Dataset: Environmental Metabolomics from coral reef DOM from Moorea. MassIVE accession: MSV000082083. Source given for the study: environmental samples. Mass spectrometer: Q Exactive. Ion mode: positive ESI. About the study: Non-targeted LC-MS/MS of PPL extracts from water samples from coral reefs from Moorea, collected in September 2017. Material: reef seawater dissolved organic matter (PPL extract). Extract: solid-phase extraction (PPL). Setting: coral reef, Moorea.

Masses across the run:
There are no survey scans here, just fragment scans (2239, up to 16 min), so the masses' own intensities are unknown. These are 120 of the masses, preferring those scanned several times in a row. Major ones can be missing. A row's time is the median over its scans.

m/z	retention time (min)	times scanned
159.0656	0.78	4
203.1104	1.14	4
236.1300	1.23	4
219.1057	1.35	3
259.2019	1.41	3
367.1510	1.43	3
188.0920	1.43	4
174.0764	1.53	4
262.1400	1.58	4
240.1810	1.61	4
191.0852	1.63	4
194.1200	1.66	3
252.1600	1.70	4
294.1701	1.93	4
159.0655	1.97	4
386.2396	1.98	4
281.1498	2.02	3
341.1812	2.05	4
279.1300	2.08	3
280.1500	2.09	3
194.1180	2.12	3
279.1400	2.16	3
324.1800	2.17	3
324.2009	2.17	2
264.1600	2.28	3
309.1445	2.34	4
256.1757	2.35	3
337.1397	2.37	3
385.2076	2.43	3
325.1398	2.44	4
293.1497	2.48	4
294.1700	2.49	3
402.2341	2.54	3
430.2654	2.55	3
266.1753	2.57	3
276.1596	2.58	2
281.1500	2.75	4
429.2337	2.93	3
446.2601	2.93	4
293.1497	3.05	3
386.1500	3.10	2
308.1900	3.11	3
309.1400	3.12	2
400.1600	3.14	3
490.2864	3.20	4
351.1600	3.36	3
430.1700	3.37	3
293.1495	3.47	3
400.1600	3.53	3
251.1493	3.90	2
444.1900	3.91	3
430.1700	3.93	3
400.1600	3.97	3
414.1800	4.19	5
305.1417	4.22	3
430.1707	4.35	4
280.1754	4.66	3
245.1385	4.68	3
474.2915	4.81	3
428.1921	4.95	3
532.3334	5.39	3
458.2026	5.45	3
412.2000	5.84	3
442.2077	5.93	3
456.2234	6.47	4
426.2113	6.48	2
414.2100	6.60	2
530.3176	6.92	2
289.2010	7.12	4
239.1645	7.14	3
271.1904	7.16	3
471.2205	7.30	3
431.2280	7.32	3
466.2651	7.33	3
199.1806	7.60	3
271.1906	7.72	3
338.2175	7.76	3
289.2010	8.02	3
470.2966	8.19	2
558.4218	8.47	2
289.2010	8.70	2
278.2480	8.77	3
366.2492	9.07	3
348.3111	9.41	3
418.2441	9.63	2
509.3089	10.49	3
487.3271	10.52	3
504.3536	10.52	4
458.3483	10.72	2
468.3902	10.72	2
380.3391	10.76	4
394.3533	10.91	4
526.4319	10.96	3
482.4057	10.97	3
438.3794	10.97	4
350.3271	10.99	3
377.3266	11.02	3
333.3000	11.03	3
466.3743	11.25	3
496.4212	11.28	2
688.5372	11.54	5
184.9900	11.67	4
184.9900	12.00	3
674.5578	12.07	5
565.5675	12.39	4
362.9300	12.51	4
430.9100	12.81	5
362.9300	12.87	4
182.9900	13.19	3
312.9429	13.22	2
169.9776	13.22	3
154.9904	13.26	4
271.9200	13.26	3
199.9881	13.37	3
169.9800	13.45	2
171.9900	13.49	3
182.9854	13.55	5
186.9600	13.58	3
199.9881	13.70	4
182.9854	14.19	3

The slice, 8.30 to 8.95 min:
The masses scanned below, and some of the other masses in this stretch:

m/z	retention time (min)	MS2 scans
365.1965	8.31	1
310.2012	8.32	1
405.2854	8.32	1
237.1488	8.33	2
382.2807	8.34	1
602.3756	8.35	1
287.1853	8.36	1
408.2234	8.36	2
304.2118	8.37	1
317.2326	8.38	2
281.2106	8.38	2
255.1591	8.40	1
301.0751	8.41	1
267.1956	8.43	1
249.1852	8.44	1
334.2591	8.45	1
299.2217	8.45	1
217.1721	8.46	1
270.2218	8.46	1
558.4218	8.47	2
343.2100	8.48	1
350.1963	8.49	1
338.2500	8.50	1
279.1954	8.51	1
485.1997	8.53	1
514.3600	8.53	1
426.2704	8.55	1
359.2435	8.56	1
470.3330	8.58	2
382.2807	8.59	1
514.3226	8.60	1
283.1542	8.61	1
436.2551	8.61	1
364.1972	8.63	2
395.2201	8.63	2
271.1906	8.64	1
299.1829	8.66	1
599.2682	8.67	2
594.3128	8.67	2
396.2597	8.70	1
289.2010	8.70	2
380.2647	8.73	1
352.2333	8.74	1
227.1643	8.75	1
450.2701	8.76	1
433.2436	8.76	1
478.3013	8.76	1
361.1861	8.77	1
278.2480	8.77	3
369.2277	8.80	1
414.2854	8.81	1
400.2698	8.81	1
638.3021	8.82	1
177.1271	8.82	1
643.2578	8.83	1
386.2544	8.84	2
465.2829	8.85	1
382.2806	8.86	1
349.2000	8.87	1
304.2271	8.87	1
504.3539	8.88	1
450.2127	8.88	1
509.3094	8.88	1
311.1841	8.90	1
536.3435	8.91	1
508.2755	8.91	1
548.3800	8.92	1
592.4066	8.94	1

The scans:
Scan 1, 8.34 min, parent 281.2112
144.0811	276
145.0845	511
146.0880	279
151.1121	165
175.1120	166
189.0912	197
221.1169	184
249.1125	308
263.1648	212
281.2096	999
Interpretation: Low-mass fragments fit 151.1121 C10H15O+. No confident formula. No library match.

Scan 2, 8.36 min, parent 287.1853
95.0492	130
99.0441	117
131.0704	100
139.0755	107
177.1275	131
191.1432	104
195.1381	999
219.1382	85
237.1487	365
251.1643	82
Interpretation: Tentative composition C15H27O5+.
Peaks: 95.0492 = C6H7O+ (loss of C9H20O4) | 99.0441 = C5H7O2+ (loss of C10H20O3) | 131.0704 = C6H11O3+ (loss of C9H16O2) | 139.0755 = C8H11O2+ (loss of C7H16O3) | 177.1275 = C12H17O+ | 191.1432 = C13H19O+ | 195.1381 = C12H19O2+ (loss of C3H8O3) | 219.1382 = C14H19O2+ | 237.1487 = C14H21O3+ | 251.1643 = C15H23O3+ (loss of 2 H2O)

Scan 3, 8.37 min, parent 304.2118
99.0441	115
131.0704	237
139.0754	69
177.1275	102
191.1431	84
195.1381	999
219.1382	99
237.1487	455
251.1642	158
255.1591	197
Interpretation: Likely formula C15H26O5 ([M+NH4]+, ion C15H30NO5+).
Peaks: 99.0441 = C5H7O2+ | 131.0704 = C6H11O3+ (loss of C9H19NO2) | 139.0754 = C8H11O2+ | 177.1275 = C12H17O+ | 191.1431 = C13H19O+ | 195.1381 = C12H19O2+ | 219.1382 = C14H19O2+ | 237.1487 = C14H21O3+ | 251.1642 = C15H23O3+ (loss of 2 H2O + NH3) | 255.1591 = C14H23O4+

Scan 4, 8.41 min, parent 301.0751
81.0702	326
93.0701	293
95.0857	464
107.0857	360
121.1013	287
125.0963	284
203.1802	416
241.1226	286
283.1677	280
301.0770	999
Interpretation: Tentative composition C18H15NaOP+. This ion alone may not settle the call.

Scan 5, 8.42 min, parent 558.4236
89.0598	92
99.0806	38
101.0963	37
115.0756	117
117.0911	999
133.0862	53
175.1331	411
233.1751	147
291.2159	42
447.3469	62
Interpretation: Tentatively PPG (9), CC(O)COC(C)COC(C)COC(C)COC(C)COC(C)COC(C)COC(C)COC(C)CO (C27H56O10, [M+NH4]+).
Peaks: 89.0598 = C4H9O2+ | 115.0756 = C6H11O2+ | 117.0911 = C6H13O2+ | 133.0862 = C6H13O3+ | 175.1331 = C9H19O3+ | 233.1751 = C12H25O4+
Chance of each structure for C27H56O10 [M+NH4]+: PPG (9), CC(O)COC(C)COC(C)COC(C)COC(C)COC(C)COC(C)COC(C)COC(C)CO: 0.66 | something else: 0.34

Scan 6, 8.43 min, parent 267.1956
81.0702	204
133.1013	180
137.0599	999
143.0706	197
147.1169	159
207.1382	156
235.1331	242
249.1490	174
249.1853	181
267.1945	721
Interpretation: Composition C16H27O3+; not identified further.
Peaks: 81.0702 = C6H9+ (loss of C10H18O3) | 133.1013 = C10H13+ (loss of C6H14O3) | 137.0599 = C8H9O2+ (loss of C8H18O) | 143.0706 = C7H11O3+ (loss of C9H16) | 147.1169 = C11H15+ (loss of C5H12O3) | 207.1382 = C13H19O2+ (loss of C3H8O) | 249.1853 = C16H25O2+ (loss of H2O) | 267.1945 = C16H27O3+ precursor

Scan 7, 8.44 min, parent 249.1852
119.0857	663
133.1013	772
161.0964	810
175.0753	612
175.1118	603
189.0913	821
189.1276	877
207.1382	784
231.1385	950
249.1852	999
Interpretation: Composition C16H25O2+; not identified further.
Peaks: 119.0857 = C9H11+ (loss of C7H14O2) | 133.1013 = C10H13+ (loss of C6H12O2) | 161.0964 = C11H13O+ (loss of C5H12O) | 175.1118 = C12H15O+ (loss of C4H10O) | 189.1276 = C13H17O+ (loss of C3H8O) | 207.1382 = C13H19O2+ (loss of C3H6) | 249.1852 = C16H25O2+ precursor

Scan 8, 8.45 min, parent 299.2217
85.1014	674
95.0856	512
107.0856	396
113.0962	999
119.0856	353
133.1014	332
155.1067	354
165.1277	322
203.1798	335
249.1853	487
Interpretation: Likely formula C17H30O4 ([M+H]+, ion C17H31O4+).
Peaks: 85.1014 = C6H13+ | 95.0856 = C7H11+ | 107.0856 = C8H11+ (loss of C9H20O4) | 113.0962 = C7H13O+ (loss of C10H18O3) | 119.0856 = C9H11+ | 133.1014 = C10H13+ | 155.1067 = C9H15O2+ (loss of C8H16O2) | 165.1277 = C11H17O+ (loss of C6H14O3) | 203.1798 = C15H23+ | 249.1853 = C16H25O2+

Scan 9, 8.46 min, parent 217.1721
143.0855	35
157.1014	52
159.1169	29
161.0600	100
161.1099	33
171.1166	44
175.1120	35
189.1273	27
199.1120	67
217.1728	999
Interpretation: Mass differences fit C4H8 to 161.1099. Low-mass fragments fit 157.1014 C12H13+. No confident formula. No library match.

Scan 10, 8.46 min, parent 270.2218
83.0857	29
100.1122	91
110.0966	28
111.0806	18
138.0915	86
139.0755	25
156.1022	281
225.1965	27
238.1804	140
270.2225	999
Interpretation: Low-mass fragments fit 110.0966 C7H12N+, 100.1122 C6H14N+, 83.0857 C6H11+. No confident formula. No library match.

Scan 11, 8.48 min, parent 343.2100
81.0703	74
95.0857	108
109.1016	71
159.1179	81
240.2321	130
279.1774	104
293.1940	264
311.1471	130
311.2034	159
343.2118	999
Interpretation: Low-mass fragments fit 109.1016 C8H13+, 95.0857 C7H11+, 81.0703 C6H9+. No confident formula. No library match.

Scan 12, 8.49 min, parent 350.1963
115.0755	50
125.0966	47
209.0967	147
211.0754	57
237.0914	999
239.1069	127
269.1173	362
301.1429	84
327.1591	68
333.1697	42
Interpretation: Likely formula C19H24O5 ([M+NH4]+, ion C19H28NO5+).
Peaks: 115.0755 = C6H11O2+ | 125.0966 = C8H13O+ | 237.0914 = C16H13O2+ | 239.1069 = C16H15O2+ | 269.1173 = C17H17O3+ | 301.1429 = C18H21O4+ | 333.1697 = C19H25O5+ (loss of NH3)

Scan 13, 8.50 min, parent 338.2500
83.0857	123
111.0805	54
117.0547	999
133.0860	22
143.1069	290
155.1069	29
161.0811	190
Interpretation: Low-mass fragments fit 117.0547 C5H9O3+, 111.0805 C7H11O+, 83.0857 C6H11+. No confident formula. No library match.

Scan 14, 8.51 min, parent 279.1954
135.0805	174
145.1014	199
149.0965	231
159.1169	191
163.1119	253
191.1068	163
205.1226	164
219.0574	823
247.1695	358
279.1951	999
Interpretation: Composition C17H27O3+; not identified further.
Peaks: 135.0805 = C9H11O+ (loss of C8H16O2) | 145.1014 = C11H13+ (loss of C6H14O3) | 149.0965 = C10H13O+ (loss of C7H14O2) | 159.1169 = C12H15+ (loss of C5H12O3) | 163.1119 = C11H15O+ (loss of C6H12O2) | 191.1068 = C12H15O2+ (loss of C5H12O) | 205.1226 = C13H17O2+ (loss of C4H10O) | 247.1695 = C16H23O2+ (loss of CH4O) | 279.1951 = C17H27O3+ precursor

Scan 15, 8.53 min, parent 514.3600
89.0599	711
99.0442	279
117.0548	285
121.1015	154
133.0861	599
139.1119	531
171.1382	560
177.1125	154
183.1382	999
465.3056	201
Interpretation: Likely formula C24H48O10 ([M+NH4]+, ion C24H52NO10+).
Peaks: 89.0599 = C4H9O2+ | 99.0442 = C5H7O2+ | 117.0548 = C5H9O3+ | 121.1015 = C9H13+ | 133.0861 = C6H13O3+ | 139.1119 = C9H15O+ | 171.1382 = C10H19O2+ | 177.1125 = C8H17O4+ | 183.1382 = C11H19O2+ | 465.3056 = C23H45O9+
Chance of each structure for C24H48O10 [M+NH4]+: COC(=O)CCCCCCCCOCCOCCOCCOCCOCCOCCOCCO (in silico): 0.10 | something else: 0.90

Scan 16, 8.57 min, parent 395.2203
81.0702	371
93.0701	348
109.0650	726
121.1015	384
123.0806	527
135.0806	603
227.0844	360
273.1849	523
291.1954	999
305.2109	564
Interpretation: Low-mass fragments fit 135.0806 C9H11O+, 123.0806 C8H11O+, 121.1015 C9H13+, 109.0650 C7H9O+, 93.0701 C7H9+, 81.0702 C6H9+. No confident formula. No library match.

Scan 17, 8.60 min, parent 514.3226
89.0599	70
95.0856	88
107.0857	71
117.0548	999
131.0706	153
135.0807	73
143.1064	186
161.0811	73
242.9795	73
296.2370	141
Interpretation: Likely formula C23H44O11 ([M+NH4]+, ion C23H48NO11+).
Peaks: 89.0599 = C4H9O2+ | 95.0856 = C7H11+ | 107.0857 = C8H11+ | 117.0548 = C5H9O3+ | 131.0706 = C6H11O3+ | 135.0807 = C9H11O+ | 143.1064 = C8H15O2+ | 161.0811 = C7H13O4+

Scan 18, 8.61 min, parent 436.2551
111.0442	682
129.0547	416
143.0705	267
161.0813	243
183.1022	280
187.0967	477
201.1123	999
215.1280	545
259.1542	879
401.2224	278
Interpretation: Likely (AA-BD)2 linear, O=C(O)CCCCC(=O)OCCCCOC(=O)CCCCC(=O)OCCCCO or a close isomer (C20H34O9, [M+NH4]+).
Peaks: 111.0442 = C6H7O2+ | 129.0547 = C6H9O3+ | 143.0705 = C7H11O3+ | 161.0813 = C7H13O4+ | 183.1022 = C10H15O3+ | 187.0967 = C9H15O4+ | 201.1123 = C10H17O4+ | 215.1280 = C11H19O4+ | 259.1542 = C13H23O5+ (loss of C7H15NO4)

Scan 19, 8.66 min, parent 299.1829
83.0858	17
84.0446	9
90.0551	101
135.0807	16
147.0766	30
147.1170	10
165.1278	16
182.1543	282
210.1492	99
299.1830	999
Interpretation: Composition C14H28NaO5+; not identified further. This ion alone may not settle the call.

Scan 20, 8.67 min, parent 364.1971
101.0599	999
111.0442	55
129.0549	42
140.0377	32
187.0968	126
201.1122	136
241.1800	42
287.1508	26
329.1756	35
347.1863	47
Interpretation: Tentative composition C16H30NO8+. A better scan would help confirm this.
Peaks: 101.0599 = C5H9O2+ | 111.0442 = C6H7O2+ | 129.0549 = C6H9O3+ | 187.0968 = C9H15O4+ (loss of C7H15NO4) | 201.1122 = C10H17O4+ (loss of C6H13NO4) | 241.1800 = C14H25O3+ (loss of C2H5NO5)

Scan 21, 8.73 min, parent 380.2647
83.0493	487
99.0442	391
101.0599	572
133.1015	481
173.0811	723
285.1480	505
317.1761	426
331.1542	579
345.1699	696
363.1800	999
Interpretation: Tentative composition C18H38NO7+.

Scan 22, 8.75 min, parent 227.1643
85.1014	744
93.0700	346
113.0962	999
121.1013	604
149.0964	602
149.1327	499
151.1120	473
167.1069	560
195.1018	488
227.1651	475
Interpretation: Composition C13H23O3+; not identified further.
Peaks: 85.1014 = C6H13+ (loss of C7H10O3) | 93.0700 = C7H9+ (loss of C6H14O3) | 113.0962 = C7H13O+ (loss of C6H10O2) | 121.1013 = C9H13+ (loss of C4H10O3) | 149.0964 = C10H13O+ | 149.1327 = C11H17+ (loss of C2H6O3) | 151.1120 = C10H15O+ (loss of C3H8O2) | 167.1069 = C10H15O2+ (loss of C3H8O) | 227.1651 = C13H23O3+ precursor

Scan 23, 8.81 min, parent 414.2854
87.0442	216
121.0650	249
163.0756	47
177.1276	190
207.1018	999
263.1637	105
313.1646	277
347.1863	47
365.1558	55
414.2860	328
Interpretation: Likely formula C22H36O6 ([M+NH4]+, ion C22H40NO6+).
Peaks: 87.0442 = C4H7O2+ | 121.0650 = C8H9O+ | 163.0756 = C10H11O2+ | 177.1276 = C12H17O+ | 207.1018 = C12H15O3+ | 313.1646 = C16H25O6+ (loss of C6H15N) | 414.2860 = C22H40NO6+ precursor
Chance of each structure for C22H36O6 [M+NH4]+: CCOCCOCCOCCOC(=O)CCc1cc(C)c(O)c(C(C)(C)C)c1 (in silico): 0.16 | something else: 0.84

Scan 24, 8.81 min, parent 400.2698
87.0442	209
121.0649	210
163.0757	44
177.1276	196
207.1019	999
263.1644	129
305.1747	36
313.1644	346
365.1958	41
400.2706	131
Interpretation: Tentatively COCCOCCOCCOC(=O)CCc1cc(C)c(O)c(C(C)(C)C)c1 (C21H34O6, [M+NH4]+).
Peaks: 87.0442 = C4H7O2+ | 121.0649 = C8H9O+ | 163.0757 = C10H11O2+ | 177.1276 = C12H17O+ | 207.1019 = C12H15O3+ | 313.1644 = C16H25O6+ (loss of C5H13N) | 400.2706 = C21H38NO6+ precursor
Chance of each structure for C21H34O6 [M+NH4]+: COCCOCCOCCOC(=O)CCc1cc(C)c(O)c(C(C)(C)C)c1: 0.53 | something else: 0.47

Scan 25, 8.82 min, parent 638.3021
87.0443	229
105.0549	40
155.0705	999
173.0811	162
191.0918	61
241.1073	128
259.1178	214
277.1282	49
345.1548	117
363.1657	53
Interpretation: [M+NH4]+ of C28H44O15, probably CC(O)CC(=O)OC(C)CC(=O)OC(C)CC(=O)OC(C)CC(=O)OC(C)CC(=O)OC(C)CC(=O)OC(C)CC(=O)O. Class: Carboxylic acids and derivatives.
Peaks: 87.0443 = C4H7O2+ | 105.0549 = C4H9O3+ | 155.0705 = C8H11O3+ | 173.0811 = C8H13O4+ | 191.0918 = C8H15O5+ | 241.1073 = C12H17O5+ | 259.1178 = C12H19O6+ | 277.1282 = C12H21O7+ | 345.1548 = C16H25O8+ | 363.1657 = C16H27O9+
Chance of each structure for C28H44O15 [M+NH4]+: CC(O)CC(=O)OC(C)CC(=O)OC(C)CC(=O)OC(C)CC(=O)OC(C)CC(=O)OC(C)CC(=O)OC(C)CC(=O)O: 0.75 | something else: 0.25

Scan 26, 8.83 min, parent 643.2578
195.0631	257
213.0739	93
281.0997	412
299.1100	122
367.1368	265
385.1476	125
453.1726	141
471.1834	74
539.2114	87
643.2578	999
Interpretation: Appears at about the same time as scan 25, and the two masses fit one molecule, C28H44O15, as [M+NH4]+ there and [M+Na]+ here. [M+Na]+ of C28H44O15, probably CC(O)CC(=O)OC(C)CC(=O)OC(C)CC(=O)OC(C)CC(=O)OC(C)CC(=O)OC(C)CC(=O)OC(C)CC(=O)O.
Peaks: 195.0631 = C8H12NaO4+ | 213.0739 = C8H14NaO5+ | 281.0997 = C12H18NaO6+ | 299.1100 = C12H20NaO7+ | 367.1368 = C16H24NaO8+ | 385.1476 = C16H26NaO9+ | 453.1726 = C20H30NaO10+ (loss of C8H14O5) | 471.1834 = C20H32NaO11+ (loss of C8H12O4) | 643.2578 = C28H44NaO15+ precursor
Chance of each structure for C28H44O15 [M+Na]+: CC(O)CC(=O)OC(C)CC(=O)OC(C)CC(=O)OC(C)CC(=O)OC(C)CC(=O)OC(C)CC(=O)OC(C)CC(=O)O: 0.79 | something else: 0.21

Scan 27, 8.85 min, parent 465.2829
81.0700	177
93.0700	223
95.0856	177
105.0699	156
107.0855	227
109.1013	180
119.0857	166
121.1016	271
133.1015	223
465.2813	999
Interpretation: Likely formula C24H42O7 ([M+Na]+, ion C24H42NaO7+). This ion alone may not settle the call.
Peaks: 81.0700 = C6H9+ | 93.0700 = C7H9+ | 95.0856 = C7H11+ | 105.0699 = C8H9+ | 107.0855 = C8H11+ | 109.1013 = C8H13+ | 119.0857 = C9H11+ | 121.1016 = C9H13+ | 133.1015 = C10H13+ | 465.2813 = C24H42NaO7+ precursor

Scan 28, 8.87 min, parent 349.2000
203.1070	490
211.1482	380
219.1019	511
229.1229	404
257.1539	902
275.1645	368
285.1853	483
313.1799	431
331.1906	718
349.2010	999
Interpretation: Likely formula C20H28O5 ([M+H]+, ion C20H29O5+).
Peaks: 203.1070 = C13H15O2+ (loss of C7H14O3) | 211.1482 = C16H19+ (loss of C4H10O5) | 219.1019 = C13H15O3+ (loss of C7H14O2) | 229.1229 = C15H17O2+ (loss of C5H12O3) | 257.1539 = C17H21O2+ (loss of C3H8O3) | 275.1645 = C17H23O3+ (loss of C3H6O2) | 285.1853 = C19H25O2+ (loss of CH2O2 + H2O) | 313.1799 = C20H25O3+ (loss of 2 H2O) | 331.1906 = C20H27O4+ (loss of H2O) | 349.2010 = C20H29O5+ precursor

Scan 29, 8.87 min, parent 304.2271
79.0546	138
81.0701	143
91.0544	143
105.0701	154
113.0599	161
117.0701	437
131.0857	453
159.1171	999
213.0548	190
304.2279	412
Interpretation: Tentative composition C19H30NO2+.
Peaks: 79.0546 = C6H7+ | 81.0701 = C6H9+ | 91.0544 = C7H7+ | 105.0701 = C8H9+ (loss of C11H21NO2) | 113.0599 = C6H9O2+ (loss of C13H21N) | 117.0701 = C9H9+ (loss of C10H21NO2) | 131.0857 = C10H11+ (loss of C9H19NO2) | 159.1171 = C12H15+ (loss of C7H15NO2) | 304.2279 = C19H30NO2+ precursor

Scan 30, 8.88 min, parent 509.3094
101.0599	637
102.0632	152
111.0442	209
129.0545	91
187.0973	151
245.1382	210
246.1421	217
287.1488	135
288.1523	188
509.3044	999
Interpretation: Low-mass fragments fit 129.0545 C6H9O3+, 111.0442 C6H7O2+, 101.0599 C5H9O2+. No confident formula. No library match.

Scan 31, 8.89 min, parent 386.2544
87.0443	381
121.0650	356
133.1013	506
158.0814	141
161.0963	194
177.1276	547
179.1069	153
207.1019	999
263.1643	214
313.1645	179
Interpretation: [M+NH4]+ of C20H32O6; a weak lead is Cc1cc(CCC(=O)OCCOCCOCCO)cc(C(C)(C)C)c1O or something close to it.
Peaks: 87.0443 = C4H7O2+ | 121.0650 = C8H9O+ | 133.1013 = C10H13+ | 158.0814 = C7H12NO3+ | 161.0963 = C11H13O+ | 177.1276 = C12H17O+ | 179.1069 = C11H15O2+ | 207.1019 = C12H15O3+ | 313.1645 = C16H25O6+ (loss of C4H11N)
Chance of each structure for C20H32O6 [M+NH4]+: Cc1cc(CCC(=O)OCCOCCOCCO)cc(C(C)(C)C)c1O: 0.37 | something else: 0.63

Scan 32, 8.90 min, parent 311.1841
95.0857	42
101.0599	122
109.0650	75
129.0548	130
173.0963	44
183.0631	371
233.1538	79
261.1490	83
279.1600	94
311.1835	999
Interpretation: Tentative composition C15H28NaO5+. This ion alone may not settle the call.
Peaks: 95.0857 = C7H11+ | 101.0599 = C5H9O2+ | 109.0650 = C7H9O+ | 129.0548 = C6H9O3+ (loss of C9H19NaO2) | 173.0963 = C12H13O+ | 183.0631 = C7H12NaO4+ (loss of C8H16O) | 233.1538 = C15H21O2+ | 311.1835 = C15H28NaO5+ precursor

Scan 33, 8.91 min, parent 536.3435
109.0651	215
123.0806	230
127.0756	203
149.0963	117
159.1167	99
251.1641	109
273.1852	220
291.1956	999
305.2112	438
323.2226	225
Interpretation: Likely formula C26H46O10 ([M+NH4]+, ion C26H50NO10+).
Peaks: 109.0651 = C7H9O+ | 123.0806 = C8H11O+ | 127.0756 = C7H11O2+ | 149.0963 = C10H13O+ | 159.1167 = C12H15+ | 251.1641 = C15H23O3+ | 273.1852 = C18H25O2+ | 291.1956 = C18H27O3+

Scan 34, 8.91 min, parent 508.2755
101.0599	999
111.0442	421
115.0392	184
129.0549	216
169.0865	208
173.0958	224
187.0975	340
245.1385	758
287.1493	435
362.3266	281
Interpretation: Likely formula C23H38O11 ([M+NH4]+, ion C23H42NO11+).
Peaks: 101.0599 = C5H9O2+ | 111.0442 = C6H7O2+ | 115.0392 = C5H7O3+ | 129.0549 = C6H9O3+ | 169.0865 = C9H13O3+ | 173.0958 = C12H13O+ | 187.0975 = C9H15O4+ | 245.1385 = C12H21O5+ | 287.1493 = C14H23O6+

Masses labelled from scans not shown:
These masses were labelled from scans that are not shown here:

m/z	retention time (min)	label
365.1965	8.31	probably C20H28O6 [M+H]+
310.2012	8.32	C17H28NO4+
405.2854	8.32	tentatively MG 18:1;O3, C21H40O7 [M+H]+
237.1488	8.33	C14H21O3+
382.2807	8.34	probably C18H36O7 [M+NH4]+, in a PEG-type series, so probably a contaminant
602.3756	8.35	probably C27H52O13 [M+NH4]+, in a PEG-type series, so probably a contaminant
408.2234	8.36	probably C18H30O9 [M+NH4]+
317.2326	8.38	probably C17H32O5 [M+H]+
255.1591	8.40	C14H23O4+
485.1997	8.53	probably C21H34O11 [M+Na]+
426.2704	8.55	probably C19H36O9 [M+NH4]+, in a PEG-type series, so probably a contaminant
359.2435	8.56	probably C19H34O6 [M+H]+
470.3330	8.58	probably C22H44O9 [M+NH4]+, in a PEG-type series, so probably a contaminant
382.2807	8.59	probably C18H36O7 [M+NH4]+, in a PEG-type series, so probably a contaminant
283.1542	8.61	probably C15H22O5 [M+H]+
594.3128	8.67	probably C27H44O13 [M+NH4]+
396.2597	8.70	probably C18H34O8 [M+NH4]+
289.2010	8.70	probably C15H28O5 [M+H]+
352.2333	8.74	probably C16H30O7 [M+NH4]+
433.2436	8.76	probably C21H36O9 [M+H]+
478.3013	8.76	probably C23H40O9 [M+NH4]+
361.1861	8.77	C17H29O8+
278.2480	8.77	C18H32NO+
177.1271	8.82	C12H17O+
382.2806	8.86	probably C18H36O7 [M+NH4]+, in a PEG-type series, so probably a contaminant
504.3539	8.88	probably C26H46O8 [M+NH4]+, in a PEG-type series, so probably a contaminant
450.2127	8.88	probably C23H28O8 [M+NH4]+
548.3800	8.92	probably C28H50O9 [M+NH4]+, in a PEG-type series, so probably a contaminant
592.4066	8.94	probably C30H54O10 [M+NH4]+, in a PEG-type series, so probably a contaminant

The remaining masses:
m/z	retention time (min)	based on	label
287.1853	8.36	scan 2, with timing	probably [M+H]+ of the molecule that gives 304.2118 (C15H26O5)
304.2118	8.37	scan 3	probably C15H26O5 [M+NH4]+
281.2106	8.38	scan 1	unknown
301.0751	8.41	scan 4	tentatively C18H15NaOP+
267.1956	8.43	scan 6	C16H27O3+
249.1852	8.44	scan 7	C16H25O2+
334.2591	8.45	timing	probably [M+NH4]+ of the molecule that gives 317.2326 (C17H32O5)
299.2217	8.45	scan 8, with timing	probably [M+H-H2O]+ of the molecule that gives 317.2326 (C17H32O5)
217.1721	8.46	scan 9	unknown
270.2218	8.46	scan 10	unknown
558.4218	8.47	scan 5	tentatively PPG (9), C27H56O10 [M+NH4]+, usually a lab contaminant
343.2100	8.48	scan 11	unknown
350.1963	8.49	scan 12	probably C19H24O5 [M+NH4]+
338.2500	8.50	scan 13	unknown
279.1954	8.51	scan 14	C17H27O3+
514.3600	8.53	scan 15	probably C24H48O10 [M+NH4]+, in a PEG-type series, so probably a contaminant
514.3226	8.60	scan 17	probably C23H44O11 [M+NH4]+, in a PEG-type series, so probably a contaminant
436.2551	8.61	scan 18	likely (AA-BD)2 linear or an isomer, C20H34O9 [M+NH4]+, usually a lab contaminant
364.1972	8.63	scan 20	tentatively C16H30NO8+
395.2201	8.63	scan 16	unknown
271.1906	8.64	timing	probably [M+H-H2O]+ of the molecule that gives 289.2010 (C15H28O5)
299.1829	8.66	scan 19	probably C14H28NaO5+
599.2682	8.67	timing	probably [M+Na]+ of the molecule that gives 594.3128 (C27H44O13)
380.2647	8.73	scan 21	tentatively C18H38NO7+
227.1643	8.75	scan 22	C13H23O3+
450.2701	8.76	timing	probably [M+NH4]+ of the molecule that gives 433.2436 (C21H36O9)
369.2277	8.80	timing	probably [M+H]+ of the molecule that gives 386.2544 (tentatively Cc1cc(CCC(=O)OCCOCCOCCO)cc(C(C)(C)C)c1O or an isomer), usually a lab contaminant
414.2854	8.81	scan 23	probably C22H36O6 [M+NH4]+
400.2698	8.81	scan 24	tentatively COCCOCCOCCOC(=O)CCc1cc(C)c(O)c(C(C)(C)C)c1, C21H34O6 [M+NH4]+, usually a lab contaminant
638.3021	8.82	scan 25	likely CC(O)CC(=O)OC(C)CC(=O)OC(C)CC(=O)OC(C)CC(=O)OC(C)CC(=O)OC(C)CC(=O)OC(C)CC(=O)O, C28H44O15 [M+NH4]+, usually a lab contaminant
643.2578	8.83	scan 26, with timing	probably [M+Na]+ of the molecule that gives 638.3021 (C28H44O15), usually a lab contaminant
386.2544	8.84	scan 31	tentatively Cc1cc(CCC(=O)OCCOCCOCCO)cc(C(C)(C)C)c1O or an isomer, C20H32O6 [M+NH4]+, usually a lab contaminant
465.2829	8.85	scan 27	probably C24H42O7 [M+Na]+
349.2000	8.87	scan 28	probably C20H28O5 [M+H]+
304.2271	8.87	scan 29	tentatively C19H30NO2+
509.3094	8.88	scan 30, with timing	probably [M+Na]+ of the molecule that gives 504.3539 (C26H46O8), in a PEG-type series, so probably a contaminant
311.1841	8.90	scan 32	tentatively C15H28NaO5+
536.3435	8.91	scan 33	probably C26H46O10 [M+NH4]+
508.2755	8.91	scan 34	probably C23H38O11 [M+NH4]+

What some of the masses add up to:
- At 8.37 min, 2 masses probably come from one molecule, C15H26O5: 304.2118 [M+NH4]+ and 287.1853 [M+H]+.
- At 8.38 min, 3 masses probably come from one molecule, C17H32O5: 317.2326 [M+H]+, 334.2591 [M+NH4]+ and 299.2217 [M+H-H2O]+.
- At 8.67 min, 2 masses probably come from one molecule, C27H44O13: 594.3128 [M+NH4]+ and 599.2682 [M+Na]+.
- At 8.70 min, 2 masses probably come from one molecule, C15H28O5: 289.2010 [M+H]+ and 271.1906 [M+H-H2O]+.
- At 8.76 min, 2 masses probably come from one molecule, C21H36O9: 433.2436 [M+H]+ and 450.2701 [M+NH4]+.
- At 8.82 min, 2 masses probably come from one molecule, likely CC(O)CC(=O)OC(C)CC(=O)OC(C)CC(=O)OC(C)CC(=O)OC(C)CC(=O)OC(C)CC(=O)OC(C)CC(=O)O (C28H44O15), usually a lab contaminant: 638.3021 [M+NH4]+ and 643.2578 [M+Na]+.
- At 8.84 min, 2 masses probably come from one molecule, tentatively Cc1cc(CCC(=O)OCCOCCOCCO)cc(C(C)(C)C)c1O or an isomer (C20H32O6), usually a lab contaminant: 386.2544 [M+NH4]+ and 369.2277 [M+H]+.
- At 8.88 min, 2 masses probably come from one molecule, C26H46O8, in a PEG-type series, so probably a contaminant: 504.3539 [M+NH4]+ and 509.3094 [M+Na]+.